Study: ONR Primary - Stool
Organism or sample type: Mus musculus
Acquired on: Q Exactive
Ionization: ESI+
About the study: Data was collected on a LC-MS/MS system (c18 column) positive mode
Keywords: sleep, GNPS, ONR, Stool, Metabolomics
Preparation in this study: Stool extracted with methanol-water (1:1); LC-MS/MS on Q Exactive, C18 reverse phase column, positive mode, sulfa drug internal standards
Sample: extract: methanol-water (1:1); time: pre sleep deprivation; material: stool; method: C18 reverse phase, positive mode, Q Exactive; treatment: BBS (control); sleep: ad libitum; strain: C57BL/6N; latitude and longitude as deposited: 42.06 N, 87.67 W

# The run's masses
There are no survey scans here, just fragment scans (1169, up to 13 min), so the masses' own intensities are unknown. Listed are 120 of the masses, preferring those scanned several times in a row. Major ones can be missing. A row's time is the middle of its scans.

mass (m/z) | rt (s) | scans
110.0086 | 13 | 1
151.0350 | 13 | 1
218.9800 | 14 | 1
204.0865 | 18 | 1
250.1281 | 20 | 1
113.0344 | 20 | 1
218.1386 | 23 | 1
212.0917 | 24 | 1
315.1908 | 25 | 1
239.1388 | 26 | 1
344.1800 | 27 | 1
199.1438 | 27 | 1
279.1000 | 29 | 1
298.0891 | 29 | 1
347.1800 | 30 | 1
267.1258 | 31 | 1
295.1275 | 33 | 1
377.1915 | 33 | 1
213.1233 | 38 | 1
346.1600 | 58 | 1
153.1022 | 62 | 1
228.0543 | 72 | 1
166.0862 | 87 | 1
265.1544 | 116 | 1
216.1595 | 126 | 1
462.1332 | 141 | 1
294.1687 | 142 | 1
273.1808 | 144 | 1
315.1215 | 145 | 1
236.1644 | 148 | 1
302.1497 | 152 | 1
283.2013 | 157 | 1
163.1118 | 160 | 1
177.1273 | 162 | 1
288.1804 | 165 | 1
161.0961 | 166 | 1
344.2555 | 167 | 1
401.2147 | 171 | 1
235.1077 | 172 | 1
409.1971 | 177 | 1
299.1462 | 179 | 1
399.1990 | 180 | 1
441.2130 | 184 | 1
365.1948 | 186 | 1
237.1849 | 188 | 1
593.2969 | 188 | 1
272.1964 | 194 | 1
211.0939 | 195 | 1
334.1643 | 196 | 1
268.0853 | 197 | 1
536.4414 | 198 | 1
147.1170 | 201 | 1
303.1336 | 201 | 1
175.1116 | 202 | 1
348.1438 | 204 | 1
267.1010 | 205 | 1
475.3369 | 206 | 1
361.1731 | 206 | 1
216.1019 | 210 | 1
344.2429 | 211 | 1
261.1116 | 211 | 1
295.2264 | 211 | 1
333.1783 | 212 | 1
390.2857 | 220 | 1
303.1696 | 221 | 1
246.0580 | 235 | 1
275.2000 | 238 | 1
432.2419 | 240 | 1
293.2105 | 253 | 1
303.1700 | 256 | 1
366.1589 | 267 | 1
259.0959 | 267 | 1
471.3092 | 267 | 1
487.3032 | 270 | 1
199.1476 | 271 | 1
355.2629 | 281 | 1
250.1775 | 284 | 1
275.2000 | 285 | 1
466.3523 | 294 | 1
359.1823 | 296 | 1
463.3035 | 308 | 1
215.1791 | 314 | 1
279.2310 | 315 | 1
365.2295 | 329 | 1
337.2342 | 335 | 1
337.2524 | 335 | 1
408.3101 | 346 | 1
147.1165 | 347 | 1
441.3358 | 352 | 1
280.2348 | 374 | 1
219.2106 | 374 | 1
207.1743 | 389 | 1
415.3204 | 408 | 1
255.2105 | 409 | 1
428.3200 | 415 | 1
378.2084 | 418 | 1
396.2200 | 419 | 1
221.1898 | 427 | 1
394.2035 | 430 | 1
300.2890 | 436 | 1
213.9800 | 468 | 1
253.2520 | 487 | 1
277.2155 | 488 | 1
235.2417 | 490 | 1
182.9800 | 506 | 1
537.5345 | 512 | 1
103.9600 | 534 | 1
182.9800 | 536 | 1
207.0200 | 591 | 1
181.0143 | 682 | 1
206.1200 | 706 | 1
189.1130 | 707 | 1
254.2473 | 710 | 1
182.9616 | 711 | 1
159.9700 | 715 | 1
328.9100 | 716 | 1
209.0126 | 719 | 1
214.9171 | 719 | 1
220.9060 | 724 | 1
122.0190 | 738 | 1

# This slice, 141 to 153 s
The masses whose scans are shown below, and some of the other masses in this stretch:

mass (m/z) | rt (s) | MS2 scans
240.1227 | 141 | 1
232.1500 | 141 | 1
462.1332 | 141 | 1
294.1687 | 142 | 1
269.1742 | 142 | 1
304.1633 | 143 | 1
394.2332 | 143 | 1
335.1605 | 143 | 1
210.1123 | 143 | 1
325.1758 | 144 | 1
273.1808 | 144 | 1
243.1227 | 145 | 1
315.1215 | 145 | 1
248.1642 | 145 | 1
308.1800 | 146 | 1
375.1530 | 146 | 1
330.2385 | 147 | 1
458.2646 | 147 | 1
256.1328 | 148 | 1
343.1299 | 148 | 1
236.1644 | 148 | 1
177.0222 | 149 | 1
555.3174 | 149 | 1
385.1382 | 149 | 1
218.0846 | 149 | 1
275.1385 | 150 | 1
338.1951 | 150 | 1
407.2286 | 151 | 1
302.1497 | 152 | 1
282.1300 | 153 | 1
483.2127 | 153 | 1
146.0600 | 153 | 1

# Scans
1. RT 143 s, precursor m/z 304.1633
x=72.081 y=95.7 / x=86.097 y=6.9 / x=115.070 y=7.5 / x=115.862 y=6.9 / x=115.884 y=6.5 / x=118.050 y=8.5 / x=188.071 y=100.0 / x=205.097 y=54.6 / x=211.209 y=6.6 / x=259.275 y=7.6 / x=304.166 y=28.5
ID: [M+H]+ of C16H21N3O3; probably Val-trp, CC(C)C(N)C(=O)NC(Cc1c[nH]c2ccccc12)C(=O)O or a near isomer. Confidence 0.86.
Peaks: m/z 72.081 C4H10N+ | m/z 86.097 C5H12N+ | m/z 118.050 C4H8NO3+ | m/z 188.071 C11H10NO2+ | m/z 205.097 C11H13N2O2+ loss of C5H9NO | m/z 304.166 C16H22N3O3+ (precursor)

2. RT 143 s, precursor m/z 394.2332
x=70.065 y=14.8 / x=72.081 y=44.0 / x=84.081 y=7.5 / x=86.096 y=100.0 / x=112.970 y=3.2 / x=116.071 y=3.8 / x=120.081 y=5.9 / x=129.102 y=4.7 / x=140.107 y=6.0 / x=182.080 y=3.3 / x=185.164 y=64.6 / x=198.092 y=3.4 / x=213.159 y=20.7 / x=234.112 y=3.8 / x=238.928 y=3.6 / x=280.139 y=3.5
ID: C20H32N3O5+; most likely C20H31N3O5 as [M+H]+. No structure assigned. Confidence 0.98.
Peaks: m/z 70.065 C4H8N+ | m/z 72.081 C4H10N+ | m/z 84.081 C5H10N+ | m/z 86.096 C5H12N+ | m/z 120.081 C8H10N+ | m/z 129.102 C6H13N2O+ | m/z 140.107 C8H14NO+ | m/z 185.164 C10H21N2O+ | m/z 213.159 C11H21N2O2+
Candidates for C20H31N3O5 [M+H]+, with the chance of each: Ile-Val-Tyr, CCC(C)C(N)C(=O)NC(C(=O)NC(Cc1ccc(O)cc1)C(=O)O)C(C)C 6% | Val-Ile-Tyr, CCC(C)C(NC(=O)C(N)C(C)C)C(=O)NC(Cc1ccc(O)cc1)C(=O)O 5% | other 89%

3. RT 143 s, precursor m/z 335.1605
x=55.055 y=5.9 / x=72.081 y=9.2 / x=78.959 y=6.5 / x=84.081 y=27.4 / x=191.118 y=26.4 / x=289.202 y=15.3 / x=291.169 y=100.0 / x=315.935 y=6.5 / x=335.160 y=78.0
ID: Best ion formula, uncertain: C17H23N2O5+. This scan alone may not settle the call. Confidence 0.64.
Peaks: m/z 55.055 C4H7+ | m/z 72.081 C4H10N+ | m/z 84.081 C5H10N+ | m/z 191.118 C11H15N2O+ | m/z 291.169 C16H23N2O3+ loss of CO2 | m/z 335.160 C17H23N2O5+ (precursor)

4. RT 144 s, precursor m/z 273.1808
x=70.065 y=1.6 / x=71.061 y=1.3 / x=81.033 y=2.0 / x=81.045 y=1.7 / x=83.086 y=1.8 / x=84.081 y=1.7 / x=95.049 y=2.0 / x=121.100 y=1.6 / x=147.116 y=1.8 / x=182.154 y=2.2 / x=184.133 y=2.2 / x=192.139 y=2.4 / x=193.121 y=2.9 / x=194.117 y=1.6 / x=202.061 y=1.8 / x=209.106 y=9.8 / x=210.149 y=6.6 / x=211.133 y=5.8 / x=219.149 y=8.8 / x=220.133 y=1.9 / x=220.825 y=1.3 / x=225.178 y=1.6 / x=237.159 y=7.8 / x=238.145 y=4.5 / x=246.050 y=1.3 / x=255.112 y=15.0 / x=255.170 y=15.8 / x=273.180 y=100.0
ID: Best ion formula, uncertain: C13H25N2O4+. Confidence 0.50.
Peaks: m/z 70.065 C4H8N+ | m/z 71.061 C3H7N2+ | m/z 81.033 C5H5O+ | m/z 81.045 C4H5N2+ | m/z 83.086 C6H11+ | m/z 84.081 C5H10N+ | m/z 95.049 C6H7O+ | m/z 121.100 C9H13+ | m/z 147.116 C11H15+ | m/z 182.154 C11H20NO+ loss of C2H5NO3 | m/z 184.133 C10H18NO2+ loss of C3H7NO2 | m/z 192.139 C12H18NO+ | m/z 193.121 C12H17O2+ | m/z 194.117 C11H16NO2+ | m/z 210.149 C12H20NO2+ loss of CH5NO2 | m/z 211.133 C12H19O3+ loss of CH6N2O | m/z 219.149 C13H19N2O+ loss of 3 H2O | m/z 220.133 C13H18NO2+ loss of 2 H2O + NH3 | m/z 237.159 C13H21N2O2+ loss of 2 H2O | m/z 255.170 C13H23N2O3+ loss of H2O | m/z 273.180 C13H25N2O4+ (precursor)

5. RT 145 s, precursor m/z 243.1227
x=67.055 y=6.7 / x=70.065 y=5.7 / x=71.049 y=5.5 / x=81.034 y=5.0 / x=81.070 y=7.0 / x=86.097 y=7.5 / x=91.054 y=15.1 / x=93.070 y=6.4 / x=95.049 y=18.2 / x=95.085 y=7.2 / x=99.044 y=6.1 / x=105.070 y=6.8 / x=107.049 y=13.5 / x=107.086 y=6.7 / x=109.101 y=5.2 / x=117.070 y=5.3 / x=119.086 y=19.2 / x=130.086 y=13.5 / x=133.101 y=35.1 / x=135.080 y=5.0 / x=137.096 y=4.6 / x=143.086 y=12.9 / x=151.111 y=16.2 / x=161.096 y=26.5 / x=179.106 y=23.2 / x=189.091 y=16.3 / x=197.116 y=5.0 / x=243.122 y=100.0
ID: Mass differences fit 3 H2O to 189.091, CH2O2 + H2O to 179.106, C6H10O5 to 81.070. Low-mass fragments fit 151.111 C10H15O+, 137.096 C9H13O+, 133.101 C10H13+, 119.086 C9H11+, 109.101 C8H13+, 107.086 C8H11+, 107.049 C7H7O+, 105.070 C8H9+, 99.044 C5H7O2+, 95.085 C7H11+, 95.049 C6H7O+, 93.070 C7H9+, 91.054 C7H7+, 86.097 C5H12N+, 81.070 C6H9+, 81.034 C5H5O+, 71.049 C4H7O+, 70.065 C4H8N+, 67.055 C5H7+. Possible markers: 91.054 (benzyl or tropylium), 86.097 (leucine or isoleucine immonium), 70.065 (proline immonium). No confident formula. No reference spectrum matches.

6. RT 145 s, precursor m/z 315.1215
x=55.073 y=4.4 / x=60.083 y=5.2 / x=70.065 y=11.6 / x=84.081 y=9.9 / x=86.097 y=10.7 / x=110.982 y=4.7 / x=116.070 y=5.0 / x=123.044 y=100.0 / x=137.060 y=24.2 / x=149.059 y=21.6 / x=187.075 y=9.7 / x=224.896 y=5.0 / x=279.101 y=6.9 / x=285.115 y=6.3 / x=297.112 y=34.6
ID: Mass differences fit H2O to 297.112. Low-mass fragments fit 137.060 C8H9O2+, 123.044 C7H7O2+, 116.070 C5H10NO2+, 86.097 C5H12N+, 84.081 C5H10N+, 70.065 C4H8N+. Formula candidates: C13H20ClN4O3+, score 0.16. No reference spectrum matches.

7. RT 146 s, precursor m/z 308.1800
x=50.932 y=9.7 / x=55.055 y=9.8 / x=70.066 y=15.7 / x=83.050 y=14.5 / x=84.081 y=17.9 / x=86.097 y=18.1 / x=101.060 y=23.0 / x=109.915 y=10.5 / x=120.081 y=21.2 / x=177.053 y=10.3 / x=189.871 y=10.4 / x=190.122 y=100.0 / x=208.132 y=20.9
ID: Low-mass fragments fit 120.081 C8H10N+, 101.060 C5H9O2+, 86.097 C5H12N+, 84.081 C5H10N+, 83.050 C5H7O+, 70.066 C4H8N+, 55.055 C4H7+. Possible markers: 120.081 (phenylalanine immonium), 86.097 (leucine or isoleucine immonium), 84.081 (lysine or pipecolate immonium). No confident formula. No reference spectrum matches.

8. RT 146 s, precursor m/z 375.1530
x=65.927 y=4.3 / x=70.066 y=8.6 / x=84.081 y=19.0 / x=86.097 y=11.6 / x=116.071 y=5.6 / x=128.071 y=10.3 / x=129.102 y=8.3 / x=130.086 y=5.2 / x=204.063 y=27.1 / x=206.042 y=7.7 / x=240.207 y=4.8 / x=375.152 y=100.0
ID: Low-mass fragments fit 130.086 C6H12NO2+, 129.102 C6H13N2O+, 128.071 C6H10NO2+, 116.071 C5H10NO2+, 86.097 C5H12N+, 84.081 C5H10N+, 70.066 C4H8N+. Possible markers: 86.097 (leucine or isoleucine immonium), 84.081 (lysine or pipecolate immonium), 70.066 (proline immonium). No confident formula. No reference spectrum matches.

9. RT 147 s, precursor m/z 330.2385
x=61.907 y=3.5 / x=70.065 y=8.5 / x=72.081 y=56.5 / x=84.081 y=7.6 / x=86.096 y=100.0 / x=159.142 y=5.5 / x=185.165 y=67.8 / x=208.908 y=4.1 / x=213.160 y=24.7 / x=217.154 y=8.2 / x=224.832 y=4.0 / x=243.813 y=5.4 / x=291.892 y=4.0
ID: C16H32N3O4+; most likely C16H31N3O4 as [M+H]+. No structure assigned. Confidence 0.98.
Peaks: m/z 70.065 C4H8N+ | m/z 72.081 C4H10N+ | m/z 84.081 C5H10N+ | m/z 86.096 C5H12N+ | m/z 185.165 C10H21N2O+ | m/z 213.160 C11H21N2O2+ | m/z 217.154 C10H21N2O3+
Candidates for C16H31N3O4 [M+H]+, with the chance of each: Leu-Val-Val, CC(C)CC(N)C(=O)NC(C(=O)NC(C(=O)O)C(C)C)C(C)C 11% | Ile-Val-Val, CCC(C)C(N)C(=O)NC(C(=O)NC(C(=O)O)C(C)C)C(C)C 5% | Val-Ile-Val, CCC(C)C(NC(=O)C(N)C(C)C)C(=O)NC(C(=O)O)C(C)C 5% | Val-Leu-Val, CC(C)CC(NC(=O)C(N)C(C)C)C(=O)NC(C(=O)O)C(C)C 3% | other 76%

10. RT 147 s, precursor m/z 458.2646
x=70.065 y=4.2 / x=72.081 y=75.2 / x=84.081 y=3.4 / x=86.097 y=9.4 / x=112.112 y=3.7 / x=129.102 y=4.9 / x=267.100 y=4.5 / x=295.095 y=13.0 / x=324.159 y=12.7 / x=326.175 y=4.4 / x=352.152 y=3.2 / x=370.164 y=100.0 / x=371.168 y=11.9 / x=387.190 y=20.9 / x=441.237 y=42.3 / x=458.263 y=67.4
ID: Best ion formula, uncertain: C25H36N3O5+. This scan alone may not settle the call. Confidence 0.74.
Peaks: m/z 70.065 C4H8N+ | m/z 72.081 C4H10N+ | m/z 86.097 C5H12N+ | m/z 129.102 C6H13N2O+ | m/z 324.159 C20H22NO3+ | m/z 326.175 C20H24NO3+ | m/z 370.164 C21H24NO5+ loss of C4H12N2 | m/z 387.190 C21H27N2O5+ loss of C4H9N | m/z 441.237 C25H33N2O5+ loss of NH3 | m/z 458.263 C25H36N3O5+ (precursor)

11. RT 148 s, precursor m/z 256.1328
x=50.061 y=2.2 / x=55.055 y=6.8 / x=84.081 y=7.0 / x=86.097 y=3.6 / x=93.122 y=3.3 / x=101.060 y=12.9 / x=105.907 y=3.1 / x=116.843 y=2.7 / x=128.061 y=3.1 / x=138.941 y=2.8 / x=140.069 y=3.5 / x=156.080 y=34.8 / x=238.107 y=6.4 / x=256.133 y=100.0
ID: C16H18NO2+; most likely C16H18NO2 as [M]+. No structure assigned. Confidence 0.88. Likely class: Pyridines and derivatives.
Peaks: m/z 55.055 C4H7+ | m/z 84.081 C5H10N+ | m/z 86.097 C5H12N+ | m/z 101.060 C5H9O2+ | m/z 156.080 C11H10N+ | m/z 256.133 C16H18NO2+ (precursor)
Candidates for C16H18NO2 [M]+, with the chance of each: O=C(O)CCCC[n+]1ccc(-c2ccccc2)cc1 (in silico) 18% | other 82%

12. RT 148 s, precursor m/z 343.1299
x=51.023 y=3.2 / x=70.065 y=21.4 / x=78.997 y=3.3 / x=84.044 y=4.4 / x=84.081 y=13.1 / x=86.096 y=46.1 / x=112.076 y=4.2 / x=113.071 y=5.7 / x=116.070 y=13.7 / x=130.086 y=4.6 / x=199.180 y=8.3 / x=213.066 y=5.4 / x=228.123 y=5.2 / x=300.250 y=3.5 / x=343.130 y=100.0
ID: Low-mass fragments fit 130.086 C6H12NO2+, 116.070 C5H10NO2+, 113.071 C5H9N2O+, 112.076 C6H10NO+, 86.096 C5H12N+, 84.081 C5H10N+, 84.044 C4H6NO+, 70.065 C4H8N+, 51.023 C4H3+. Possible markers: 86.096 (leucine or isoleucine immonium), 84.081 (lysine or pipecolate immonium), 70.065 (proline immonium). No confident formula. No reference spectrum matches.

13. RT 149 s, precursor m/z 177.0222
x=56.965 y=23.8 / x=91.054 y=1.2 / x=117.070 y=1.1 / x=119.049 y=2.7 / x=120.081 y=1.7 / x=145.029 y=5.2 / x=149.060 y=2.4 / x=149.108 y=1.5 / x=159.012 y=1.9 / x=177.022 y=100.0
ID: Probably not a sample metabolite as such: calcium adduct ion, CaC8H9O2+. Confidence 0.67.

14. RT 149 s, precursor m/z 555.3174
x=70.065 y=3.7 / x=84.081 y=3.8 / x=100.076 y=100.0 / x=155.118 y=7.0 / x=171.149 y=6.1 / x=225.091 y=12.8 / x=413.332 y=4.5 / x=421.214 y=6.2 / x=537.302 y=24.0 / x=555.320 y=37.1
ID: Best ion formula, uncertain: C30H43N4O6+. This scan alone may not settle the call. Confidence 0.69.
Peaks: m/z 100.076 C5H10NO+ | m/z 155.118 C8H15N2O+ | m/z 171.149 C9H19N2O+ | m/z 225.091 C15H13O2+ | m/z 555.320 C30H43N4O6+ (precursor)

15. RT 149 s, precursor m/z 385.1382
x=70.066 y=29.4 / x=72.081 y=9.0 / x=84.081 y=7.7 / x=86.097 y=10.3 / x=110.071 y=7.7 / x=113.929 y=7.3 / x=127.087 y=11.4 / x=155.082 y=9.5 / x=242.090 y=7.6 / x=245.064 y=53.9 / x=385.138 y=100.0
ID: Low-mass fragments fit 127.087 C6H11N2O+, 110.071 C5H8N3+, 86.097 C5H12N+, 84.081 C5H10N+, 72.081 C4H10N+, 70.066 C4H8N+. Possible markers: 86.097 (leucine or isoleucine immonium), 70.066 (proline immonium). No confident formula. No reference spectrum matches.

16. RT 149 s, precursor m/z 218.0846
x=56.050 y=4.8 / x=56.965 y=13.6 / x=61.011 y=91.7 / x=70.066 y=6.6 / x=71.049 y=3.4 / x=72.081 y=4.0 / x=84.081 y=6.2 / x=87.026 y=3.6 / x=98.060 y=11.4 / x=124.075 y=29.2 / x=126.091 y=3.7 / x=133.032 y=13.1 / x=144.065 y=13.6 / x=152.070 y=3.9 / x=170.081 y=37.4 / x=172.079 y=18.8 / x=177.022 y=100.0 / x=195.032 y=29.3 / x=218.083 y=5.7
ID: Mass differences fit CH2O2 to 172.079, CH4S to 170.081. Low-mass fragments fit 144.065 C6H10NO3+, 124.075 C7H10NO+, 98.060 C5H8NO+, 84.081 C5H10N+, 70.066 C4H8N+. No confident formula. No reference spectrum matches.

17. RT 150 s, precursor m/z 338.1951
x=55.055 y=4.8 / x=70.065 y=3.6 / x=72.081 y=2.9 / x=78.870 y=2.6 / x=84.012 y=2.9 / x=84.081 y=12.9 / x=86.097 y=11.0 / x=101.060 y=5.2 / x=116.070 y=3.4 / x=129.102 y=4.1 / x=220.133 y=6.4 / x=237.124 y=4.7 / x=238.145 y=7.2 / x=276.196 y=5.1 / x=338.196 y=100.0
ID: Best ion formula, uncertain: C18H28NO5+. This scan alone may not settle the call. Confidence 0.69.
Peaks: m/z 55.055 C4H7+ | m/z 70.065 C4H8N+ | m/z 72.081 C4H10N+ | m/z 84.081 C5H10N+ | m/z 86.097 C5H12N+ | m/z 101.060 C5H9O2+ | m/z 116.070 C5H10NO2+ | m/z 220.133 C13H18NO2+ | m/z 276.196 C17H26NO2+ loss of CH2O3 | m/z 338.196 C18H28NO5+ (precursor)
Candidates for C18H27NO5 [M+H]+, with the chance of each: Neosarranicine, CC=C(C)C(=O)OC1CCN2CCC(COC(=O)C(=CC)CO)C12 14% | 3,6-tigloyloxy-7-hydroxytropane, CC=C(C)C(=O)OC1CC2C(O)C(OC(=O)C(C)=CC)C(C1)N2C 6% | other 80%

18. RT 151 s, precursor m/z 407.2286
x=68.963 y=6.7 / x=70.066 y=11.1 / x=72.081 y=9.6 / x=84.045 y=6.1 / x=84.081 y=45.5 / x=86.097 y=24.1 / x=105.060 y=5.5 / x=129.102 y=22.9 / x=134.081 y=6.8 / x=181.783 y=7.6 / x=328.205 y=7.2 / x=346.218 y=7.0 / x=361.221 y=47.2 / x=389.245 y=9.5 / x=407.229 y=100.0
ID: Best ion formula, uncertain: C20H31N4O5+. The call may need more than this one scan. Confidence 0.72.
Peaks: m/z 70.066 C4H8N+ | m/z 72.081 C4H10N+ | m/z 84.045 C4H6NO+ | m/z 84.081 C5H10N+ | m/z 86.097 C5H12N+ | m/z 129.102 C6H13N2O+ | m/z 134.081 C5H12NO3+ | m/z 407.229 C20H31N4O5+ (precursor)
Candidates for C20H30N4O5 [M+H]+, with the chance of each: Ile-Gln-Phe, CCC(C)C(N)C(=O)NC(CCC(N)=O)C(=O)NC(Cc1ccccc1)C(=O)O 22% | Leu-Gln-Phe, CC(C)CC(N)C(=O)NC(CCC(N)=O)C(=O)NC(Cc1ccccc1)C(=O)O 7% | other 71%

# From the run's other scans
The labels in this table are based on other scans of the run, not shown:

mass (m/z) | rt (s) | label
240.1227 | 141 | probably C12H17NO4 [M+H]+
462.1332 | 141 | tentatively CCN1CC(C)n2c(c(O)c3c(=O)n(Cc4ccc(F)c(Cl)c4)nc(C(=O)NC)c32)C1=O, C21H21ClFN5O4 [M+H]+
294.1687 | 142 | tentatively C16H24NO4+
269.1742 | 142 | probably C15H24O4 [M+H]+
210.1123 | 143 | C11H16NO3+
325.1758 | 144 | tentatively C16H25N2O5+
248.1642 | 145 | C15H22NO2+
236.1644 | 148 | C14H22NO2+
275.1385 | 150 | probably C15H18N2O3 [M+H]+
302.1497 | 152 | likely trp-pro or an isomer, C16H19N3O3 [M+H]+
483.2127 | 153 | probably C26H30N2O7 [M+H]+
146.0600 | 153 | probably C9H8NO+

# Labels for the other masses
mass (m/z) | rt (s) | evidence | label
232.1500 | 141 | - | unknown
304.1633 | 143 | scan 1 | likely Val-trp or an isomer, C16H21N3O3 [M+H]+
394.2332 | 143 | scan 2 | probably C20H31N3O5 [M+H]+
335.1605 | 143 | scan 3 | tentatively C17H23N2O5+
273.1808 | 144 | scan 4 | tentatively C13H25N2O4+
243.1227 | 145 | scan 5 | unknown
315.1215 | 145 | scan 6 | unknown
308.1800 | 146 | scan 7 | unknown
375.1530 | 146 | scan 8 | unknown
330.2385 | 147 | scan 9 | probably C16H31N3O4 [M+H]+
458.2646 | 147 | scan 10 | tentatively C25H36N3O5+
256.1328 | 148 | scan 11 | probably C16H18NO2 [M]+
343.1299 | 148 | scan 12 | unknown
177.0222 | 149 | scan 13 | probably a calcium adduct ion
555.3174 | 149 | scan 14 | tentatively C30H43N4O6+
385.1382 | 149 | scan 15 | unknown
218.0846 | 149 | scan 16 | unknown
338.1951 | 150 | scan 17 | tentatively C18H28NO5+
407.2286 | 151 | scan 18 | tentatively C20H31N4O5+
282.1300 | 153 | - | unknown